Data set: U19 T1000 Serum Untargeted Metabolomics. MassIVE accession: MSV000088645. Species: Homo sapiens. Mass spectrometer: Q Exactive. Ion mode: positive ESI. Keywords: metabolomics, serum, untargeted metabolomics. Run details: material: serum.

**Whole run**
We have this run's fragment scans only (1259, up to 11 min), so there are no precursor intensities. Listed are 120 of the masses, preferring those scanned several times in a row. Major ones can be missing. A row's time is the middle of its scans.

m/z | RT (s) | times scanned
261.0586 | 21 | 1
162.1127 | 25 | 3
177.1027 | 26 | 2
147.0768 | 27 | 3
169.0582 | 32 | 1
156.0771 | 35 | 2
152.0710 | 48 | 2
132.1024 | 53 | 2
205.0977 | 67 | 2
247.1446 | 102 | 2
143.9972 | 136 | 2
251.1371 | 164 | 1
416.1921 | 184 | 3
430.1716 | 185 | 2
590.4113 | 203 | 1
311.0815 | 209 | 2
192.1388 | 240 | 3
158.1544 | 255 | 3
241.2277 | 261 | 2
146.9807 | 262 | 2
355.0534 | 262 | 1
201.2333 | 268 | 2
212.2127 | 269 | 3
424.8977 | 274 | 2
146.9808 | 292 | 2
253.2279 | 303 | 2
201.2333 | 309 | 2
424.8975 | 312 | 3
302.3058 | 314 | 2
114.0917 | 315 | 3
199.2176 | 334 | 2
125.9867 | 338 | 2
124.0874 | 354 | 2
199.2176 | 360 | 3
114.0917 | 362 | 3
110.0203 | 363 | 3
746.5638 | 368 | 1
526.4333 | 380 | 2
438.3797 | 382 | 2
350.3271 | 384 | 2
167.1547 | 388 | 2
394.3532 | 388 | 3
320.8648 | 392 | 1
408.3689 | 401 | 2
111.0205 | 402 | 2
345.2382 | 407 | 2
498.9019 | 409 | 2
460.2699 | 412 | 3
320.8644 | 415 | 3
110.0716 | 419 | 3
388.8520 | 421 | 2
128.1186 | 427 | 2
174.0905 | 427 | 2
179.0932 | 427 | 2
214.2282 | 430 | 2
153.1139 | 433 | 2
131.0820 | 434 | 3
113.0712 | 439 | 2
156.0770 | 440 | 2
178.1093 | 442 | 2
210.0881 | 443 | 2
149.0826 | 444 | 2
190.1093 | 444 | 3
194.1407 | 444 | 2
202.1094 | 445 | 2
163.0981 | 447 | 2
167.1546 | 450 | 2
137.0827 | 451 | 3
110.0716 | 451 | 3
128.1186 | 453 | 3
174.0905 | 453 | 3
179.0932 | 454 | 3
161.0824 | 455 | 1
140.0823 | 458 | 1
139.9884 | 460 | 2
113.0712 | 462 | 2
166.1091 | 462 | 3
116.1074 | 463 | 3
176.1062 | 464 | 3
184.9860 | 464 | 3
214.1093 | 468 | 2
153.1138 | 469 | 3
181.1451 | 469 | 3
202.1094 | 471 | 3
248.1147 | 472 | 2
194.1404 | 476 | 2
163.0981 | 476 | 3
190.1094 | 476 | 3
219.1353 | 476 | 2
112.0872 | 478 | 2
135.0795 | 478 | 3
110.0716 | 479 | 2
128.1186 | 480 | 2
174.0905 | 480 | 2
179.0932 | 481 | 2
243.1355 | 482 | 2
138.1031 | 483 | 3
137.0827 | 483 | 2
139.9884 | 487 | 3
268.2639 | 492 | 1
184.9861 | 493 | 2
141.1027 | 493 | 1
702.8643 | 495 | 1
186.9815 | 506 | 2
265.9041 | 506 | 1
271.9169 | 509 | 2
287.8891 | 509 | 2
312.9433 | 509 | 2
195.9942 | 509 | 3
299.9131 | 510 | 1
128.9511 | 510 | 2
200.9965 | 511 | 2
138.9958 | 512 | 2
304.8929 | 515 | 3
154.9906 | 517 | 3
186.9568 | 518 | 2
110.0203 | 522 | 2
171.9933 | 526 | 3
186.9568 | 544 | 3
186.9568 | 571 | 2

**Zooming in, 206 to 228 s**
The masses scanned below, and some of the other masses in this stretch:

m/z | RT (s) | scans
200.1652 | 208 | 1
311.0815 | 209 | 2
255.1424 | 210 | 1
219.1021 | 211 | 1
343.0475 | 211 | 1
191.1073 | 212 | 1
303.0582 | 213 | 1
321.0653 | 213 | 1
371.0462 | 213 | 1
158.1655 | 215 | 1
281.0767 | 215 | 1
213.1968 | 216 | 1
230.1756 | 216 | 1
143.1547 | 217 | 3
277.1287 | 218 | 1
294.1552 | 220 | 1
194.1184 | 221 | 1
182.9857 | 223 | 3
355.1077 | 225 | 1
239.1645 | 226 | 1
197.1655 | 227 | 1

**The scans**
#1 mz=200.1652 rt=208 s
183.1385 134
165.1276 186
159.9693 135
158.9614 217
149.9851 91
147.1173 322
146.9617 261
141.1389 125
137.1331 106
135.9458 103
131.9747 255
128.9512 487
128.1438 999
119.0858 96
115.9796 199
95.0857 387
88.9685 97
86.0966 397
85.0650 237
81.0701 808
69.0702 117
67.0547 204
Ion formula C11H22NO2+; adduct and structure open. This scan alone may not settle the call. Estimated probability 0.92.
Peak assignments: 183.1385 C11H19O2+ (NH3 lost) | 165.1276 C11H17O+ (H2O + NH3 lost) | 147.1173 C11H15+ (2 H2O + NH3 lost) | 137.1331 C10H17+ (CH5NO2 lost) | 119.0858 C9H11+ | 95.0857 C7H11+ | 85.0650 C5H9O+ | 81.0701 C6H9+ | 69.0702 C5H9+ | 67.0547 C5H7+

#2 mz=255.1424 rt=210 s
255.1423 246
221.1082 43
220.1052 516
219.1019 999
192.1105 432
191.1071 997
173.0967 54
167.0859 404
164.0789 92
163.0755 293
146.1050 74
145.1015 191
Likely formula C13H16O4 ([M+NH4]+, ion C13H20NO4+). The selected precursor is its M+1 isotope peak. Estimated probability 0.79.

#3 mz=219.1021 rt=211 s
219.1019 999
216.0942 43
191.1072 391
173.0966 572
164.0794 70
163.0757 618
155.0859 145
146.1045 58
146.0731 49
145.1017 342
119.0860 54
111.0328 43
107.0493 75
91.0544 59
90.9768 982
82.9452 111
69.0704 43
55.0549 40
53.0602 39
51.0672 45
Ion formula C13H15O3+; adduct and structure open. Estimated probability 0.95. Likely class: Phenylpropanoic acids.
Peak assignments: 219.1019 precursor | 191.1072 C12H15O2+ (CO lost) | 173.0966 C12H13O+ (CH2O2 lost) | 163.0757 C10H11O2+ (C3H4O lost) | 155.0859 C12H11+ (CH2O2 + H2O lost) | 145.1017 C11H13+ (C2H2O3 lost) | 119.0860 C9H11+ | 107.0493 C7H7O+ | 91.0544 C7H7+ | 69.0704 C5H9+ | 55.0549 C4H7+

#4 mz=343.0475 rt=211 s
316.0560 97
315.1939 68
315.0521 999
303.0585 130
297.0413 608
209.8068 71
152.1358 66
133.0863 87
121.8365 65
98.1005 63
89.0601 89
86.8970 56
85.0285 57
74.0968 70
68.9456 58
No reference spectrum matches. Formula: undetermined. Mass differences fit CO to 315.0521, CH2O2 to 297.0413. Fragments with one fitting formula: 133.0863 C6H13O3+, 89.0601 C4H9O2+, 85.0285 C4H5O2+, 74.0968 C4H12N+.

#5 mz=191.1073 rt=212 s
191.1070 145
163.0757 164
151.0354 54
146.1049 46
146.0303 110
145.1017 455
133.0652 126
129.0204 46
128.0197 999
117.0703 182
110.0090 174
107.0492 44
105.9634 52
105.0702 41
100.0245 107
Ion formula C12H15O2+; adduct and structure open. Much of the strong signal is not assigned to this ion.

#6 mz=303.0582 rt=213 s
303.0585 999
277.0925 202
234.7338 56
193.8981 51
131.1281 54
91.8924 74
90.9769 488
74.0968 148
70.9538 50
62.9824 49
Reads as inorganic or metal-containing ion. Estimated probability 0.65.

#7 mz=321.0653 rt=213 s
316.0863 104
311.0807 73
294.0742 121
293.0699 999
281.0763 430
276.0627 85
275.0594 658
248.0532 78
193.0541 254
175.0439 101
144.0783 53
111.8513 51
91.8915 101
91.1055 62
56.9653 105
Reads as calcium adduct ion (CaC14H17O6+). Estimated probability 0.68.

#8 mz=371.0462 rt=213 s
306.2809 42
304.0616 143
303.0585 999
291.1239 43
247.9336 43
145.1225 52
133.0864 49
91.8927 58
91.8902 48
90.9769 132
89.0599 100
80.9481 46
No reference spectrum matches. Formula: undetermined. Fragments with one fitting formula: 145.1225 C8H17O2+, 89.0599 C4H9O2+.

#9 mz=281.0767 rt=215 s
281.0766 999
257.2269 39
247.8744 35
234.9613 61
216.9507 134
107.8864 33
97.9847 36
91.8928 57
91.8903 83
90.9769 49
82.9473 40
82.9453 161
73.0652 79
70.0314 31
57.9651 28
Reads as inorganic or metal-containing ion. Estimated probability 0.80.

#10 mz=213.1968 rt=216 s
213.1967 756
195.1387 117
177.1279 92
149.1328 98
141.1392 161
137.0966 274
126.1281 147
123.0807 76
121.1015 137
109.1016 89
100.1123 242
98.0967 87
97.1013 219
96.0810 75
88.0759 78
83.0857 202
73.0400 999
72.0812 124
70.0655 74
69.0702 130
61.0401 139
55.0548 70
Likely formula C12H24N2O ([M+H]+, ion C12H25N2O+). Estimated probability 0.84.
Peak assignments: 213.1967 precursor | 149.1328 C11H17+ | 141.1392 C8H17N2+ (C4H8O lost) | 126.1281 C8H16N+ (C4H9NO lost) | 121.1015 C9H13+ | 109.1016 C8H13+ | 100.1123 C6H14N+ | 98.0967 C6H12N+ | 97.1013 C7H13+ | 96.0810 C6H10N+ | 88.0759 C4H10NO+ | 83.0857 C6H11+ | 73.0400 C2H5N2O+ | 72.0812 C4H10N+ | 70.0655 C4H8N+ | 69.0702 C5H9+ | 55.0548 C4H7+

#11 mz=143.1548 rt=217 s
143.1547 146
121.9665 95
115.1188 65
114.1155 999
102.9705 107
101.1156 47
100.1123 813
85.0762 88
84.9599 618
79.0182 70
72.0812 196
Likely formula C8H18N2 ([M+H]+, ion C8H19N2+). Estimated probability 0.75.
Peak assignments: 143.1547 precursor | 100.1123 C6H14N+ (C2H5N lost) | 85.0762 C4H9N2+ (C4H10 lost) | 72.0812 C4H10N+ (C4H9N lost)

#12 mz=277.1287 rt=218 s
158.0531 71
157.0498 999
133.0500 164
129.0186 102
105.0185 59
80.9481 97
Neutral formula C12H20O7 ([M+H]+); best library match Triethyl citrate, SMILES CCOC(=O)CC(O)(CC(=O)OCC)C(=O)OCC. Class: Organic acids and derivatives > Carboxylic acids and derivatives.
Peak assignments: 157.0498 C7H9O4+ | 133.0500 C5H9O4+ | 129.0186 C5H5O4+ | 105.0185 C3H5O4+

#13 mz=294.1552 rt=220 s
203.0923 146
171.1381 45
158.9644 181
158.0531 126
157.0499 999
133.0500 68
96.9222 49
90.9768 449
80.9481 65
Appears at about the same time as scan 12, and together they fit one molecule, C12H20O7, as [M+H]+ there and [M+NH4]+ here. [M+NH4]+ of C12H20O7, probably Triethyl citrate, CCOC(=O)CC(O)(CC(=O)OCC)C(=O)OCC. Estimated probability 0.89. Likely class: Carboxylic acids and derivatives.
Peak assignments: 203.0923 C9H15O5+ (C3H9NO2 lost) | 171.1381 C10H19O2+ | 157.0499 C7H9O4+ | 133.0500 C5H9O4+
Possible structures for C12H20O7 [M+NH4]+ (probability): Triethyl citrate, CCOC(=O)CC(O)(CC(=O)OCC)C(=O)OCC (0.89) | none of these (0.11)

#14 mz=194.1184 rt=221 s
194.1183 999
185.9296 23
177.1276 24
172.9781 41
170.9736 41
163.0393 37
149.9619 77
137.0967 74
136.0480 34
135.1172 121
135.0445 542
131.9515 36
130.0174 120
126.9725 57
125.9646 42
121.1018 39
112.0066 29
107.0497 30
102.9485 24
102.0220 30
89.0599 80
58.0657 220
Ion formula probably C11H16NO2+. Estimated probability 0.62.
Peak assignments: 194.1183 precursor | 137.0967 C9H13O+ (C2H3NO lost) | 135.1172 C10H15+ (CHNO2 lost) | 135.0445 C8H7O2+ (C3H9N lost) | 121.1018 C9H13+ (C2H3NO2 lost) | 107.0497 C7H7O+ (C4H9NO lost) | 58.0657 C3H8N+
Possible structures (probability): (3-carboxyphenyl)methyl-trimethylazanium, C[N+](C)(C)Cc1cccc(C(=O)O)c1 as [M]+ (0.34) | (4-carboxyphenyl)methyl-trimethylazanium, C[N+](C)(C)Cc1ccc(C(=O)O)cc1 as [M]+ (0.12) | 1,3-Benzodioxolylbutanamine, CCC(N)Cc1ccc2c(c1)OCO2 as [M+H]+ (0.05) | none of these (0.49)

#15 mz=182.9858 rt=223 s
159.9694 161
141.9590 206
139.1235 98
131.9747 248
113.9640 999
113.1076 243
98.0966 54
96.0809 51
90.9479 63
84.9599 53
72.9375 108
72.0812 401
Reads as inorganic or metal-containing ion. Estimated probability 0.80.

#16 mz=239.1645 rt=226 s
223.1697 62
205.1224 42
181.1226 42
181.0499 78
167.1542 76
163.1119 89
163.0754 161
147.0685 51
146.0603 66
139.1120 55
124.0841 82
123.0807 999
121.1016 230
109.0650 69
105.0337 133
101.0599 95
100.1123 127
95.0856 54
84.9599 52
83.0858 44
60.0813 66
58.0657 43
Likely formula C14H22O3 ([M+H]+, ion C14H23O3+). This scan alone may not settle the call. Estimated probability 0.82.
Peak assignments: 205.1224 C13H17O2+ | 181.1226 C11H17O2+ (C3H6O lost) | 163.1119 C11H15O+ (C3H8O2 lost) | 139.1120 C9H15O+ | 123.0807 C8H11O+ | 121.1016 C9H13+ | 109.0650 C7H9O+ | 105.0337 C7H5O+ | 101.0599 C5H9O2+ | 95.0856 C7H11+ | 83.0858 C6H11+

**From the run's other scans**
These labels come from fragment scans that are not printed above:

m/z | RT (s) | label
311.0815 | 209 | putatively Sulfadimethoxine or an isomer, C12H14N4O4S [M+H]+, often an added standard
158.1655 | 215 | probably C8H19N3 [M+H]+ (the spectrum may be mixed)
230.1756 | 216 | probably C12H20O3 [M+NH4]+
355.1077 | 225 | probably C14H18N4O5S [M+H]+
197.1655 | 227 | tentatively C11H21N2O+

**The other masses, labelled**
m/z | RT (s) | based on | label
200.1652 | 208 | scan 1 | probably C11H22NO2+
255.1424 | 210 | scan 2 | perhaps an isotope peak of C13H20NO4+
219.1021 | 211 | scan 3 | C13H15O3+
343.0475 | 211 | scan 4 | no label
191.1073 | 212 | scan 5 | probably C12H15O2+ (the spectrum may be mixed)
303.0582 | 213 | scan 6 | probably an inorganic or metal-containing ion
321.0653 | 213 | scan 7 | probably a calcium adduct ion
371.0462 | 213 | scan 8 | no label
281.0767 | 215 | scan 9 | probably an inorganic or metal-containing ion
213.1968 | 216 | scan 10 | probably C12H24N2O [M+H]+
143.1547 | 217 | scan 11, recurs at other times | probably C8H18N2 [M+H]+ (perhaps background, or a peak's tail)
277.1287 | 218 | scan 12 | putatively Triethyl citrate, C12H20O7 [M+H]+, usually a lab contaminant
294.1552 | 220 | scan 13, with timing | probably [M+NH4]+ of the molecule that gives 277.1287 (putatively Triethyl citrate), usually a lab contaminant
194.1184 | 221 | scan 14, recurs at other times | tentatively C11H16NO2+ (perhaps background, or a peak's tail)
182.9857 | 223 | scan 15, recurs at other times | probably an inorganic or metal-containing ion (perhaps background, or a peak's tail)
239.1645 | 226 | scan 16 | probably C14H22O3 [M+H]+

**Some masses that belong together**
- At 218 s, 2 masses probably come from one molecule, putatively Triethyl citrate (C12H20O7), usually a lab contaminant: 277.1287 [M+H]+ and 294.1552 [M+NH4]+.